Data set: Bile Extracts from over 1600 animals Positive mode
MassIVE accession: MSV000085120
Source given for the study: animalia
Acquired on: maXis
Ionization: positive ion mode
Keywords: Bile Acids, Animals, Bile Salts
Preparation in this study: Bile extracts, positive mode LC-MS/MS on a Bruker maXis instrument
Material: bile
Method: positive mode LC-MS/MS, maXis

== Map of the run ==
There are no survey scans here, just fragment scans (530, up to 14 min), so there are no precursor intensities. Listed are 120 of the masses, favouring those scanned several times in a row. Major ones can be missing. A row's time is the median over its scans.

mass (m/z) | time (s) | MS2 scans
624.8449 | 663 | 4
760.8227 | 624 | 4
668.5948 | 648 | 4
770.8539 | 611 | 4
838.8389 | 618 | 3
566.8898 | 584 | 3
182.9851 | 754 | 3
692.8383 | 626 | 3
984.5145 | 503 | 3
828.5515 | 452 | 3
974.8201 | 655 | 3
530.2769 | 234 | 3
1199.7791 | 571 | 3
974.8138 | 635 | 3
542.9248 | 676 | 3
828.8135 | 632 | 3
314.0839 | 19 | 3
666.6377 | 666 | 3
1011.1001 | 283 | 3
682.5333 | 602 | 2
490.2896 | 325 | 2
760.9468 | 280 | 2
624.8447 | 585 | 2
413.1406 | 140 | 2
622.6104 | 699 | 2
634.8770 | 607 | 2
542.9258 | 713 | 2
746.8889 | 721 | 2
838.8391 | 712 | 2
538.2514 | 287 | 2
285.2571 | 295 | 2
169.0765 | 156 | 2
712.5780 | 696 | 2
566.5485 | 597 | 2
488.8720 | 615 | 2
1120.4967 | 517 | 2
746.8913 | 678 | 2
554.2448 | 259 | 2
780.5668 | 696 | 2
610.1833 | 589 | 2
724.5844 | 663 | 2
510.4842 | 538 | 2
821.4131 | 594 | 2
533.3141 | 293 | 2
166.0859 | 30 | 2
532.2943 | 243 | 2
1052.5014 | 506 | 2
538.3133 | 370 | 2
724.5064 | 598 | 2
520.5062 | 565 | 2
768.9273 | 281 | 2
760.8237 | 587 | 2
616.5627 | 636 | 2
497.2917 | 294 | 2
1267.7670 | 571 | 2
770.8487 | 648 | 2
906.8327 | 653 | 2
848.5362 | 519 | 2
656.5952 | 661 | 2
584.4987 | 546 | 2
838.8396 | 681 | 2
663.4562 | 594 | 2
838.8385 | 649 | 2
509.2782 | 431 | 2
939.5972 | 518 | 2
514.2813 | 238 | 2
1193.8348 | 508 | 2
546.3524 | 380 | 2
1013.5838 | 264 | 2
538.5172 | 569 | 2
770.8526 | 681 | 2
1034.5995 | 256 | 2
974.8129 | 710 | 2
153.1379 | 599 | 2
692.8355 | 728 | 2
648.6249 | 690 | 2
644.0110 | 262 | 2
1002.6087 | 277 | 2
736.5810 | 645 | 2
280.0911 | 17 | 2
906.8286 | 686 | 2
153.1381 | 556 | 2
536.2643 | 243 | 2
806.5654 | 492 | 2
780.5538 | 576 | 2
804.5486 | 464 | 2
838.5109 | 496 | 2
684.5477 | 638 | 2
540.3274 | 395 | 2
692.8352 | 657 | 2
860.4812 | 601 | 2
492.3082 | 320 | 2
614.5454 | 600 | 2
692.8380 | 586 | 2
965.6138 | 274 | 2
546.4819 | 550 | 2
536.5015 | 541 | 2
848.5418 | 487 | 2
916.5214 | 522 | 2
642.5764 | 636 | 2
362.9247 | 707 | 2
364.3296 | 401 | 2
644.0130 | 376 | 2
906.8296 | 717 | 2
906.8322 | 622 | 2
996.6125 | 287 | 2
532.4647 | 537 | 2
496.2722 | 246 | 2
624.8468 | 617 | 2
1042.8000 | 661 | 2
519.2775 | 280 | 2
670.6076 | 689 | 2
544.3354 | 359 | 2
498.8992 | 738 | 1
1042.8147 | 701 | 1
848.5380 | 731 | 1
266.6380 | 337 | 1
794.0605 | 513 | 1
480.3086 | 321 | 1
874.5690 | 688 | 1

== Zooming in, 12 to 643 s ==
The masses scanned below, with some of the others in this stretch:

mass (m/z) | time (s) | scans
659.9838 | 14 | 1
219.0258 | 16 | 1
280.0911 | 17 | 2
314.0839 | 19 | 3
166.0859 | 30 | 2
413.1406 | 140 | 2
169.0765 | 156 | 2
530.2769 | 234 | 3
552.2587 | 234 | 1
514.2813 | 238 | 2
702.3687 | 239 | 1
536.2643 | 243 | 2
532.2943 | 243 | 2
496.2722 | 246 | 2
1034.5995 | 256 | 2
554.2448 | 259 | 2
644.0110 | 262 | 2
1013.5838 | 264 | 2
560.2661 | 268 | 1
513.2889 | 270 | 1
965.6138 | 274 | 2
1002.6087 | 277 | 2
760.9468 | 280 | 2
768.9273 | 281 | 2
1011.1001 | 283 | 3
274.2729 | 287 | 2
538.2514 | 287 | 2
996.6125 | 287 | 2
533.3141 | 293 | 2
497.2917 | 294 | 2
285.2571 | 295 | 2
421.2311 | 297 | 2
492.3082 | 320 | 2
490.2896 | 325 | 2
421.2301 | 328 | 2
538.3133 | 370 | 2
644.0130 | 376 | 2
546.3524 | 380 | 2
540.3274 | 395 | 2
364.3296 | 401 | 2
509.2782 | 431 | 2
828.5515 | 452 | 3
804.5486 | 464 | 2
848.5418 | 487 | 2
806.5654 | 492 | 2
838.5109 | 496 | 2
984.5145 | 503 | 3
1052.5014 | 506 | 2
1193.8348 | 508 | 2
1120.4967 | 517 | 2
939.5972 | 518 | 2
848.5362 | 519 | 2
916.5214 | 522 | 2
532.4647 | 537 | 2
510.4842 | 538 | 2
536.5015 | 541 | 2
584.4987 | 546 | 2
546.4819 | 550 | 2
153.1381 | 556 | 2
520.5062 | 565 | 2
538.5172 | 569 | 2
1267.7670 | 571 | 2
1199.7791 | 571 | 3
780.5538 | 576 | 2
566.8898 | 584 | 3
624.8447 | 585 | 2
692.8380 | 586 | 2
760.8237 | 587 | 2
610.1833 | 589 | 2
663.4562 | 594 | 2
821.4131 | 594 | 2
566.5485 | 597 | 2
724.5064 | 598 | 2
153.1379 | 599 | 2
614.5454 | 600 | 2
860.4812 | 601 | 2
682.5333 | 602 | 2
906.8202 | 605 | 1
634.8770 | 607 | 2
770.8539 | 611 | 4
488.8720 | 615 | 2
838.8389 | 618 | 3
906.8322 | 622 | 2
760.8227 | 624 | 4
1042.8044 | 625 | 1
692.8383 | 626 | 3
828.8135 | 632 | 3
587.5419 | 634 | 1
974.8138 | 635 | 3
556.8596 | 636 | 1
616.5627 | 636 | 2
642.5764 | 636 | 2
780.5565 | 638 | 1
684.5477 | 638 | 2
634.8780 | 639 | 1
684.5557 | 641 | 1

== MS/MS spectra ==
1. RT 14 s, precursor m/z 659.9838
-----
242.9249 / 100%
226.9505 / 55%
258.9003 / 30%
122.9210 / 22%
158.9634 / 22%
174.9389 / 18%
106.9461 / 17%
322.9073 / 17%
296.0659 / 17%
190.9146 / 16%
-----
Reads as inorganic or metal-containing ion.

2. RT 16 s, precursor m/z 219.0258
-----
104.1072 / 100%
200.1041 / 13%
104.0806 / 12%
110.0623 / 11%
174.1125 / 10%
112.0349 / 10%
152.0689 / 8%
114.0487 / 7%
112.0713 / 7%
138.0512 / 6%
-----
No annotation.

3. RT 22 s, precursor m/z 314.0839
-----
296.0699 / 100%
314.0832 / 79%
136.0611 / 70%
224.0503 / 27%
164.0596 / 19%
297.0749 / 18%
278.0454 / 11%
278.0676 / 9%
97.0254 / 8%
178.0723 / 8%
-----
Tentative composition C12H13N5NaO4+. A better scan would help confirm this.

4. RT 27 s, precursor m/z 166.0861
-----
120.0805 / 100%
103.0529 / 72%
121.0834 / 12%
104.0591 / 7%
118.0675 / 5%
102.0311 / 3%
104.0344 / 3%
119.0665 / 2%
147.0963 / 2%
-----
[M+H]+ of C9H11NO2: Phenylalanine, NC(Cc1ccccc1)C(=O)O. Class: Carboxylic acids and derivatives.
Structure candidates for C9H11NO2 [M+H]+, most likely first: Phenylalanine, NC(Cc1ccccc1)C(=O)O 92%; none of these 8%
Peaks: 103.0529 = C8H7+ (loss of CH5NO2); 120.0805 = C8H10N+ phenylalanine immonium

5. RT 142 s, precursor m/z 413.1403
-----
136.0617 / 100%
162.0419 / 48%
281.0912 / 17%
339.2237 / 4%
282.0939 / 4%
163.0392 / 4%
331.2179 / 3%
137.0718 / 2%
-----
[M+H]+ of C15H20N6O8, probably N6-Threonylcarbamoyladenosine, CC(O)C(NC(=O)Nc1ncnc2c1ncn2C1OC(CO)C(O)C1O)C(=O)O. Class: Purine nucleosides.
Structure candidates for C15H20N6O8 [M+H]+, most likely first: N6-Threonylcarbamoyladenosine, CC(O)C(NC(=O)Nc1ncnc2c1ncn2C1OC(CO)C(O)C1O)C(=O)O 73%; none of these 27%
Peaks: 136.0617 = C5H6N5+ protonated adenine; 162.0419 = C8H6N2O2+•; 281.0912 = C14H11N5O2+•

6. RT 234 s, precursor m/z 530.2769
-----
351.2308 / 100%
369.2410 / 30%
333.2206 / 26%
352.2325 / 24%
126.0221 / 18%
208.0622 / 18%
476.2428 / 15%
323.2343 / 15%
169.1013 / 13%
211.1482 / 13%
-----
Level 3: related to the [M+H]+ ion of a known compound, CC(CCC(=O)NCCS(=O)(=O)O)C1CCC2C3C(O)CC4CC(=O)CCC4(C)C3CC(O)C12C, with +O (+15.9949 Da). 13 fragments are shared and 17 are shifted. So [M+H]+ of C26H43NO8S. The formula is firmer than the structure.
Peaks: 126.0221 = C2H8NO3S+; 169.1013 = C13H13+; 208.0622 = C7H14NO4S+; 211.1482 = C16H19+; 333.2206 = C24H29O+; 351.2308 = C24H31O2+; 369.2410 = C24H33O3+; 476.2428 = C26H38NO5S+ (loss of 3 H2O)

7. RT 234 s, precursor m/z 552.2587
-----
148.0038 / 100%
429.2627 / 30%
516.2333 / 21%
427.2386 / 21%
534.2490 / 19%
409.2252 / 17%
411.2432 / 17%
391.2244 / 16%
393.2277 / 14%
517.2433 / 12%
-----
Comes out with scan 6, and the two masses fit one molecule, C26H43NO8S, as [M+H]+ there and [M+Na]+ here. That would make the ion C26H43NNaO8S+.
Peaks: 148.0038 = C2H7NNaO3S+; 409.2252 = C19H37O7S+; 411.2432 = C22H37NO4S+•; 427.2386 = C22H37NO5S+•; 534.2490 = C26H41NNaO7S+ (loss of H2O)

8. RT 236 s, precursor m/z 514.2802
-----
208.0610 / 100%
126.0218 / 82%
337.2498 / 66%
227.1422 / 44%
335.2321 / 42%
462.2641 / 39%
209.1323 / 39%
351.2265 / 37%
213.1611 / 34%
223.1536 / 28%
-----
C26H44NO7S+; most likely C26H43NO7S as [M+H]+. No structure assigned. Class: Steroids and steroid derivatives.
Structure candidates for C26H43NO7S [M+H]+, most likely first: 7-oxo-taurodeoxycholate, CC(CCC(=O)NCCS(=O)(=O)O)C1CCC2C3C(=O)CC4CC(O)CCC4(C)C3CC(O)C12C 16%; CC(CCC(=O)NCCS(=O)(=O)O)C1CCC23C4C(CC(O)C12C)C1(C)CCC(O)CC1CC43O 6%; none of these 78%
Peaks: 126.0218 = C2H8NO3S+; 209.1323 = C16H17+; 223.1536 = C10H23O5+; 227.1422 = C16H19O+; 337.2498 = C24H33O+

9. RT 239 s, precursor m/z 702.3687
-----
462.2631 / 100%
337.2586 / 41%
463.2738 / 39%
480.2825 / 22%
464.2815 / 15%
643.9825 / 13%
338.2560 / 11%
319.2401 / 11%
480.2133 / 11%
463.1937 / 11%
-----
Not annotated.

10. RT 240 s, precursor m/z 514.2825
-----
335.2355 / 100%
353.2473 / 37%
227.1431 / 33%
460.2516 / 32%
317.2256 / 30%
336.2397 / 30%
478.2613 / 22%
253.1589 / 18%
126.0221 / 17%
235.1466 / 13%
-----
The ion is C26H44NO7S+. Class: Steroids and steroid derivatives.
Peaks: 126.0221 = C2H8NO3S+; 227.1431 = C16H19O+; 235.1466 = C18H19+; 253.1589 = C18H21O+; 317.2256 = C24H29+; 335.2355 = C24H31O+; 353.2473 = C24H33O2+; 460.2516 = C26H38NO4S+ (loss of 3 H2O); 478.2613 = C26H40NO5S+ (loss of 2 H2O)

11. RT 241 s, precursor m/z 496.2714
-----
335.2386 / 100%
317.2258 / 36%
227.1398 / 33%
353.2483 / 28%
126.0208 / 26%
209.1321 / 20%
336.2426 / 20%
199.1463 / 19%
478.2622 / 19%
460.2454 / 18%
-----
Tentatively 7-oxo-taurodeoxycholate, CC(CCC(=O)NCCS(=O)(=O)O)C1CCC2C3C(=O)CC4CC(O)CCC4(C)C3CC(O)C12C or a related isomer (C26H43NO7S, [M+H-H2O]+). Class: Steroids and steroid derivatives.
Structure candidates, most likely first: 7-oxo-taurodeoxycholate, CC(CCC(=O)NCCS(=O)(=O)O)C1CCC2C3C(=O)CC4CC(O)CCC4(C)C3CC(O)C12C as [M+H-H2O]+ 28%; CC(CCC(=O)NCCS(=O)(=O)O)C1CCC2C3=CCC4CC(O)CCC4(C)C3CC(=O)C21C as [M+H]+ (in silico) 9%; none of these 63%
Peaks: 126.0208 = C2H8NO3S+; 199.1463 = C15H19+; 209.1321 = C16H17+; 317.2258 = C24H29+; 335.2386 = C21H35OS+; 478.2622 = C26H40NO5S+ (loss of H2O)

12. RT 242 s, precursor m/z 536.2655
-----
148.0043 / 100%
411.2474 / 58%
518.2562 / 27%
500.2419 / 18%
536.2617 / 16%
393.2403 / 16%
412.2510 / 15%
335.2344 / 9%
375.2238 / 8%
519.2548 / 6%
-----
Elutes with scan 8, and the two masses fit one molecule, C26H43NO7S, as [M+H]+ there and [M+Na]+ here. C26H43NO7S, [M+Na]+: C1CC(C(C)CCC(=O)NCCS(=O)(=O)O)C2(C)C(O)CC3C(C(O)CC4CC(=O)CCC43C)C12 or an isomer (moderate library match).
Peaks: 148.0043 = C2H7NNaO3S+; 411.2474 = C24H36NaO4+; 536.2617 = C26H43NNaO7S+ precursor

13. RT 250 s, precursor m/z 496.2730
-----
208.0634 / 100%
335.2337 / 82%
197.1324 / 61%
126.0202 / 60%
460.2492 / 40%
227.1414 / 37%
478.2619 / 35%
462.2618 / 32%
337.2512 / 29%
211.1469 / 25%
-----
The ion is C26H42NO6S+. Class: Steroids and steroid derivatives.
Peaks: 197.1324 = C15H17+; 208.0634 = C7H14NO4S+; 211.1469 = C16H19+; 227.1414 = C16H19O+; 335.2337 = C24H31O+; 337.2512 = C24H33O+; 460.2492 = C26H38NO4S+ (loss of 2 H2O); 478.2619 = C26H40NO5S+ (loss of H2O)

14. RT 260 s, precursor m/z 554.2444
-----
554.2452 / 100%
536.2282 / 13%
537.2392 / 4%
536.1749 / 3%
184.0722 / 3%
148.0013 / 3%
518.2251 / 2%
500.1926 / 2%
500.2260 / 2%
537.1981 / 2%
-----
Tentative composition C29H36N3O8+. A better scan would help confirm this.

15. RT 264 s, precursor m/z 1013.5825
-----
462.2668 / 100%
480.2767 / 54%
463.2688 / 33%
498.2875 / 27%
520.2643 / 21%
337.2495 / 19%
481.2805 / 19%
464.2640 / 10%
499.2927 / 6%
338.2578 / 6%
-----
Tentative composition C52H89N2O13S2+. This ion alone may not settle the call.

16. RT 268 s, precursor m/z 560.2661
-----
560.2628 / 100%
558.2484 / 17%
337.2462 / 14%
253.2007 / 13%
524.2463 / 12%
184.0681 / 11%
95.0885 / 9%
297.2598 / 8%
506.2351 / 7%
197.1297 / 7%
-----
Precursor loses 2 H2O to 524.2463, 3 H2O to 506.2351.

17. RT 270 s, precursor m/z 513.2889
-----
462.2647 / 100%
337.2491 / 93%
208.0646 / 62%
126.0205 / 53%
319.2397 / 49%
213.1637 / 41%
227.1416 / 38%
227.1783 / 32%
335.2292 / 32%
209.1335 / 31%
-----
Tentative composition C27H45O7S+. A better scan would help confirm this.

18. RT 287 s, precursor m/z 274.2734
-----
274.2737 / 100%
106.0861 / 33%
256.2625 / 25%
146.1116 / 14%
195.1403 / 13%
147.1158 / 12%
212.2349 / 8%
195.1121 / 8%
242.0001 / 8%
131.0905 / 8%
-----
The ion is C16H36NO2+.

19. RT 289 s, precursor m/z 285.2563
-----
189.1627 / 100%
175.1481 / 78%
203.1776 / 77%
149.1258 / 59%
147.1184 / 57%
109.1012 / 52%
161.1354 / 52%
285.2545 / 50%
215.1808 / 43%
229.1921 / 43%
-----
The ion is C21H33+. A better scan would help confirm this. Much of the strong signal is not assigned to this ion.

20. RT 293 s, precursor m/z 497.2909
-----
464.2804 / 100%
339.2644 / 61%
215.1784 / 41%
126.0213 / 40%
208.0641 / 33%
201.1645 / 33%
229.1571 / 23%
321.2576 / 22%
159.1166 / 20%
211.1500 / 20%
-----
The ion is C27H45O6S+. A better scan would help confirm this.

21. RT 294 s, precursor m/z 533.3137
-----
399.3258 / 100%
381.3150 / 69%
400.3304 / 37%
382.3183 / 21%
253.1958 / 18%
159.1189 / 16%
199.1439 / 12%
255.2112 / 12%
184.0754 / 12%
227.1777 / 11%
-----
C27H49O8S+; most likely C27H48O8S as [M+H]+. No structure assigned. Class: Steroids and steroid derivatives.
Structure candidates for C27H48O8S [M+H]+, most likely first: 5b-Cyprinol sulfate, CC(CCCC(CO)COS(=O)(=O)O)C1CCC2C3C(O)CC4CC(O)CCC4(C)C3CC(O)C12C 25%; CC(CCCC(CO)CO)C1CCC2C3C(O)CC4CC(OS(=O)(=O)O)CCC4(C)C3CC(O)C12C 9%; CC(CO)C(CCC(C)C1CCC2C3C(O)CC4CC(O)CCC4(C)C3CC(O)C12C)OS(=O)(=O)O (in silico) 3%; none of these 63%
Peaks: 159.1189 = C9H19S+; 227.1777 = C17H23+; 255.2112 = C19H27+; 381.3150 = C24H45OS+; 399.3258 = C24H47O2S+

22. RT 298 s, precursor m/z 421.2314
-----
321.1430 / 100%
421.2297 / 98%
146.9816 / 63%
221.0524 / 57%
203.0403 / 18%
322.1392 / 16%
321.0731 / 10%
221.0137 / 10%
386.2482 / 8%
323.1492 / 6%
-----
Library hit: Tri(butoxyethyl)phosphate; C18H39O7P; [M+Na]+; CCCCOCCOP(=O)(OCCOCCCC)OCCOCCCC.
Peaks: 146.9816 = C2H5NaO4P+; 321.1430 = C12H27NaO6P+; 421.2297 = C18H39NaO7P+ precursor

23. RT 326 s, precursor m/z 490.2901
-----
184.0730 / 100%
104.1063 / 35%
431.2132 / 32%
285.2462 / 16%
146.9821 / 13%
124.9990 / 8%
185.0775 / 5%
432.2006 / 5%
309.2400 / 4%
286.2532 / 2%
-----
C22H46NO7P, [M+Na]+: LPC 14:0 or an isomer (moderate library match).
Peaks: 104.1063 = C5H14NO+; 146.9821 = C2H5NaO4P+; 431.2132 = C19H37NaO7P+ (loss of C3H9N)

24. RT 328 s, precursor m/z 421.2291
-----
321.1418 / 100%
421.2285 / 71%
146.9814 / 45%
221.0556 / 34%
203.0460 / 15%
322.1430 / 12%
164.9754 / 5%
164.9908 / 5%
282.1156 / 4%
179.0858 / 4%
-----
C18H39NaO7P+; most likely C18H39O7P as [M+Na]+. No structure assigned. Class: Organic phosphoric acids and derivatives.
Structure candidates for C18H39O7P [M+Na]+, most likely first: Tri(butoxyethyl)phosphate, CCCCOCCOP(=O)(OCCOCCCC)OCCOCCCC 17%; none of these 83%
Peaks: 146.9814 = C2H5NaO4P+; 164.9908 = C2H7NaO5P+; 321.1418 = C12H27NaO6P+; 421.2285 = C18H39NaO7P+ precursor

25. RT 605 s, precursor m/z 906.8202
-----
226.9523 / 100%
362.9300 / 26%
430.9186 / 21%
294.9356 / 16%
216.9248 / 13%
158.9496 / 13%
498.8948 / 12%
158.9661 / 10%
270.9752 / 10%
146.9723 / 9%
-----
Reads as salt cluster ion.

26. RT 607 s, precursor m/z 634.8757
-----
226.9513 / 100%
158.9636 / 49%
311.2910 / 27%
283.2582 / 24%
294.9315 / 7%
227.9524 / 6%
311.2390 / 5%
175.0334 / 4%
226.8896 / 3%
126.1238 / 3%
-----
Reads as salt cluster ion. A better scan would help confirm this.

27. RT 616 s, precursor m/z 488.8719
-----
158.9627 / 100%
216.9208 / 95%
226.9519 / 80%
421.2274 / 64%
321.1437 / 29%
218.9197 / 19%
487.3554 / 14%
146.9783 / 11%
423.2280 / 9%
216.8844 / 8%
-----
Reads as inorganic or metal-containing ion.

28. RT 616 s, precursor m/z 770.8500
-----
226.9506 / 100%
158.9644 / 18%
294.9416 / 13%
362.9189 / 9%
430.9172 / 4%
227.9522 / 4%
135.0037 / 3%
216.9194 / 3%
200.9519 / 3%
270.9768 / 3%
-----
Reads as salt cluster ion. A better scan would help confirm this.

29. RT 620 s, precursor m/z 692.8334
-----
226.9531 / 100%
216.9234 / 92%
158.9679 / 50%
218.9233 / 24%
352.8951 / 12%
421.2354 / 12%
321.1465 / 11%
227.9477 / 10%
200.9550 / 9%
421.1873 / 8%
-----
Reads as inorganic or metal-containing ion.

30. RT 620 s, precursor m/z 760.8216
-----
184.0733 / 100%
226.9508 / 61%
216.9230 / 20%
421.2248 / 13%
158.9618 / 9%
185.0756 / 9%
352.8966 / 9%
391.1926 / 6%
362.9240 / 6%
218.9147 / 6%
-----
Reads as salt cluster ion (C10H10O20ClNa12+). A better scan would help confirm this.

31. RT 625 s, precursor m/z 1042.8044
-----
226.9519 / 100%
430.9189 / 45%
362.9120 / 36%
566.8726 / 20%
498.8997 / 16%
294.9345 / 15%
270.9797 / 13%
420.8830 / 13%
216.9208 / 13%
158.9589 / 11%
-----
Tentative composition C64H109NNaO8+. This ion alone may not settle the call. Much of the strong signal is not assigned to this ion.

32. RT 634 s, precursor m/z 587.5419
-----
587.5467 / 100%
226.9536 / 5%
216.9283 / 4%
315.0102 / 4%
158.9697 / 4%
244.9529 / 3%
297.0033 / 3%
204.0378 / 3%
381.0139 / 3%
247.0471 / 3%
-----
Reads as inorganic or metal-containing ion. A better scan would help confirm this.

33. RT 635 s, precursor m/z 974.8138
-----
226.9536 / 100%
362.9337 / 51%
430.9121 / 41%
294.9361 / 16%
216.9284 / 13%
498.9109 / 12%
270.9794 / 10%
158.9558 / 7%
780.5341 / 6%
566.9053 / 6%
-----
Tentative composition C63H108NO6+. A better scan would help confirm this. Much of the strong signal is not assigned to this ion.

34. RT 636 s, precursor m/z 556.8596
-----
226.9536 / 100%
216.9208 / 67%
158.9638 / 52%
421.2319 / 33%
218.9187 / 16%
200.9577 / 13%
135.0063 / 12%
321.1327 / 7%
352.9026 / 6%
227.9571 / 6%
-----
Reads as inorganic or metal-containing ion.

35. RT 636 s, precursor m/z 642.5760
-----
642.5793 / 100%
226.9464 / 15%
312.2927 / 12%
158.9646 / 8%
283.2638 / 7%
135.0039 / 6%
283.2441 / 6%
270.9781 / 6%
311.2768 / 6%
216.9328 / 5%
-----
Tentative composition C42H76NO3+. A better scan would help confirm this.

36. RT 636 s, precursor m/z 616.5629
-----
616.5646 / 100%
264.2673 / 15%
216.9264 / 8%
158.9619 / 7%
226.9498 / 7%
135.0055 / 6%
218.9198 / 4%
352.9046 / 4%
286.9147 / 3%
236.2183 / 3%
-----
Tentative composition C40H74NO3+. A better scan would help confirm this.

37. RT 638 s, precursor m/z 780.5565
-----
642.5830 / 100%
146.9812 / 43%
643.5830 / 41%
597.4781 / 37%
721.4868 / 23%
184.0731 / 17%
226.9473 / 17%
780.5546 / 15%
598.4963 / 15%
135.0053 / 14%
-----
Tentatively the lipid PC 36:5 (C44H78NO8P, [M+H]+). A better scan would help confirm this.
Peaks: 184.0731 = C5H15NO4P+; 780.5546 = C44H79NO8P+ precursor

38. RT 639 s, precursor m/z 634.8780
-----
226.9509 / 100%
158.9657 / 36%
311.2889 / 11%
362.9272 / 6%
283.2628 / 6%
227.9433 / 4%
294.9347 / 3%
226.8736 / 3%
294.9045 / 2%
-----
Reads as salt cluster ion.

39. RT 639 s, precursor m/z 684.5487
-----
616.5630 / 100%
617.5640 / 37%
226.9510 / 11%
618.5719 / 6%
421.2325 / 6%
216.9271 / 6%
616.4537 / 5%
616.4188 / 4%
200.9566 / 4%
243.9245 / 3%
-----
Reads as inorganic or metal-containing ion.

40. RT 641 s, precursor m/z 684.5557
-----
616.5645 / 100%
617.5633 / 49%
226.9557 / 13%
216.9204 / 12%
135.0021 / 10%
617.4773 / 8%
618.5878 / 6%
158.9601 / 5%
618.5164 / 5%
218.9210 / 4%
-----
Reads as inorganic or metal-containing ion.

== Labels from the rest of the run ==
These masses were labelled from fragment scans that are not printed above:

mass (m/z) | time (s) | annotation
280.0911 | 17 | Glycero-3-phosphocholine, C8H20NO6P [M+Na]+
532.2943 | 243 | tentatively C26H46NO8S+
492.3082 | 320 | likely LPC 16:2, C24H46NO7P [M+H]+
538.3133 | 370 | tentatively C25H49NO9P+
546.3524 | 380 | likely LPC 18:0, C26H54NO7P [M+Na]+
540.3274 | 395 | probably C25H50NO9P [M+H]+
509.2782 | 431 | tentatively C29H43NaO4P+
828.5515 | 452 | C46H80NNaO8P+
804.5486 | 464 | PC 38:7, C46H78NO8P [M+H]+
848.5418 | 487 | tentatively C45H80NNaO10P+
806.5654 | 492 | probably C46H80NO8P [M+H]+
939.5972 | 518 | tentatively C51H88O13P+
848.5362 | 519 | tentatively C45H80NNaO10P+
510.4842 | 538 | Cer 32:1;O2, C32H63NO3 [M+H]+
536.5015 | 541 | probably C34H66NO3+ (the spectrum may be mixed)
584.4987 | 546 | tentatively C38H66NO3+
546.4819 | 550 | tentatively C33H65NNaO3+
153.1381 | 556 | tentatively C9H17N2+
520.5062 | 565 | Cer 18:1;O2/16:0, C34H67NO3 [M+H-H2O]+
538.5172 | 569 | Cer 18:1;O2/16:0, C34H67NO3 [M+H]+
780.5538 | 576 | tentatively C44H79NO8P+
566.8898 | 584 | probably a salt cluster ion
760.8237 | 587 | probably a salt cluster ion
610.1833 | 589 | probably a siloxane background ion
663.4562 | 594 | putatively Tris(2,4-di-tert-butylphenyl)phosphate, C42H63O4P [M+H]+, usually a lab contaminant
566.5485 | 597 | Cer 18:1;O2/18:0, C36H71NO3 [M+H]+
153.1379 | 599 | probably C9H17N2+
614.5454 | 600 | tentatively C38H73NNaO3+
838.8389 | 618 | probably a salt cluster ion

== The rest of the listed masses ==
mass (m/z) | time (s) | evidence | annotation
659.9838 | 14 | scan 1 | probably an inorganic or metal-containing ion
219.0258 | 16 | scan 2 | unlabelled
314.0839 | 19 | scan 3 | tentatively C12H13N5NaO4+
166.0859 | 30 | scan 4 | Phenylalanine, C9H11NO2 [M+H]+
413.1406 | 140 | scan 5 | likely N6-Threonylcarbamoyladenosine, C15H20N6O8 [M+H]+
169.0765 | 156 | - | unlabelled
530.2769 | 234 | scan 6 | probably C26H43NO8S [M+H]+
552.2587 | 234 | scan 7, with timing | probably [M+Na]+ of the molecule that gives 530.2769 (C26H43NO8S)
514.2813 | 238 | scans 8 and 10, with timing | probably [M+H]+ of the molecule that gives 536.2643 (C26H43NO7S)
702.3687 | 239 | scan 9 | unlabelled
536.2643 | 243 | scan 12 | tentatively CC(CCC(=O)NCCS(=O)(=O)O)C1CCC2C3C(O)CC4CC(=O)CCC4(C)C3CC(O)C12C or an isomer, C26H43NO7S [M+Na]+
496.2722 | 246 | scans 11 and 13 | tentatively 7-oxo-taurodeoxycholate or an isomer, C26H43NO7S [M+H-H2O]+
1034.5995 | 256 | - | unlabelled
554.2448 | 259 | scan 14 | tentatively C29H36N3O8+
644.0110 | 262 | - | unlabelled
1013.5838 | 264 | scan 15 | tentatively C52H89N2O13S2+
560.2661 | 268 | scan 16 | unlabelled
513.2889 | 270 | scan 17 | tentatively C27H45O7S+
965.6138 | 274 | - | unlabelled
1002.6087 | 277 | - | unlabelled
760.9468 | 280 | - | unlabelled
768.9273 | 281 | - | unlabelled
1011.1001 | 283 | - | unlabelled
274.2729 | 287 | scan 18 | probably C16H36NO2+
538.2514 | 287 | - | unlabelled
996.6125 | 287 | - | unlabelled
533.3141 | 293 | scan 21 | probably C27H48O8S [M+H]+
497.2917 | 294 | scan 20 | probably C27H45O6S+
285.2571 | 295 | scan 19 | probably C21H33+ (the spectrum may be mixed)
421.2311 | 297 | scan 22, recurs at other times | putatively Tri(butoxyethyl)phosphate, C18H39O7P [M+Na]+, usually a lab contaminant (perhaps background, or a peak's tail)
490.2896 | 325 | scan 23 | tentatively LPC 14:0 or an isomer, C22H46NO7P [M+Na]+
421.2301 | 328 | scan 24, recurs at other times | probably C18H39O7P [M+Na]+ (perhaps background, or a peak's tail)
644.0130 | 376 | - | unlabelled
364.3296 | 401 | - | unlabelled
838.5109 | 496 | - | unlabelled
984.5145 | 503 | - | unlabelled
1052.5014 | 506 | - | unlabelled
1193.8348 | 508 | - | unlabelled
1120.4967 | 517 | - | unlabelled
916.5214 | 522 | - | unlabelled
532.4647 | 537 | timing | probably [M+Na]+ of the molecule that gives 510.4842 (Cer 32:1;O2)
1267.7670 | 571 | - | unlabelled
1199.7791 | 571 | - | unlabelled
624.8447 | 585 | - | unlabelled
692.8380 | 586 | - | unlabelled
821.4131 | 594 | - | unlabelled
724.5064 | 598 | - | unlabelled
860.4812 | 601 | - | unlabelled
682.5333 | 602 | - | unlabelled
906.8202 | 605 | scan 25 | probably a salt cluster ion
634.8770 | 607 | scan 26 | probably a salt cluster ion
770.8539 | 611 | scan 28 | probably a salt cluster ion
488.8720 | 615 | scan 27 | probably an inorganic or metal-containing ion
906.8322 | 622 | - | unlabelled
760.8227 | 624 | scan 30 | probably a salt cluster ion
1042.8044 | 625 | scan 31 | tentatively C64H109NNaO8+ (the spectrum may be mixed)
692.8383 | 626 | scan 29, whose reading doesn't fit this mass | unlabelled
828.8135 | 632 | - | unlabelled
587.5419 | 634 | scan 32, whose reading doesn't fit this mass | unlabelled
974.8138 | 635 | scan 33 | tentatively C63H108NO6+ (the spectrum may be mixed)
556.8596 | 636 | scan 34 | probably an inorganic or metal-containing ion
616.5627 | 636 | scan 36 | tentatively C40H74NO3+
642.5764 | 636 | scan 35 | tentatively C42H76NO3+
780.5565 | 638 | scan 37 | tentatively PC 36:5, C44H78NO8P [M+H]+
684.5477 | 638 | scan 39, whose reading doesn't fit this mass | unlabelled
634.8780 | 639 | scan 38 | probably a salt cluster ion
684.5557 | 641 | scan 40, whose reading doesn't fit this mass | unlabelled

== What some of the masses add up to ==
- At 234 s, 2 masses probably come from one molecule, C26H43NO8S: 530.2769 [M+H]+ and 552.2587 [M+Na]+.
- At 243 s, 2 masses probably come from one molecule, tentatively CC(CCC(=O)NCCS(=O)(=O)O)C1CCC2C3C(O)CC4CC(=O)CCC4(C)C3CC(O)C12C or an isomer (C26H43NO7S): 536.2643 [M+Na]+ and 514.2813 [M+H]+.
- At 538 s, 2 masses probably come from one molecule, Cer 32:1;O2 (C32H63NO3): 510.4842 [M+H]+ and 532.4647 [M+Na]+.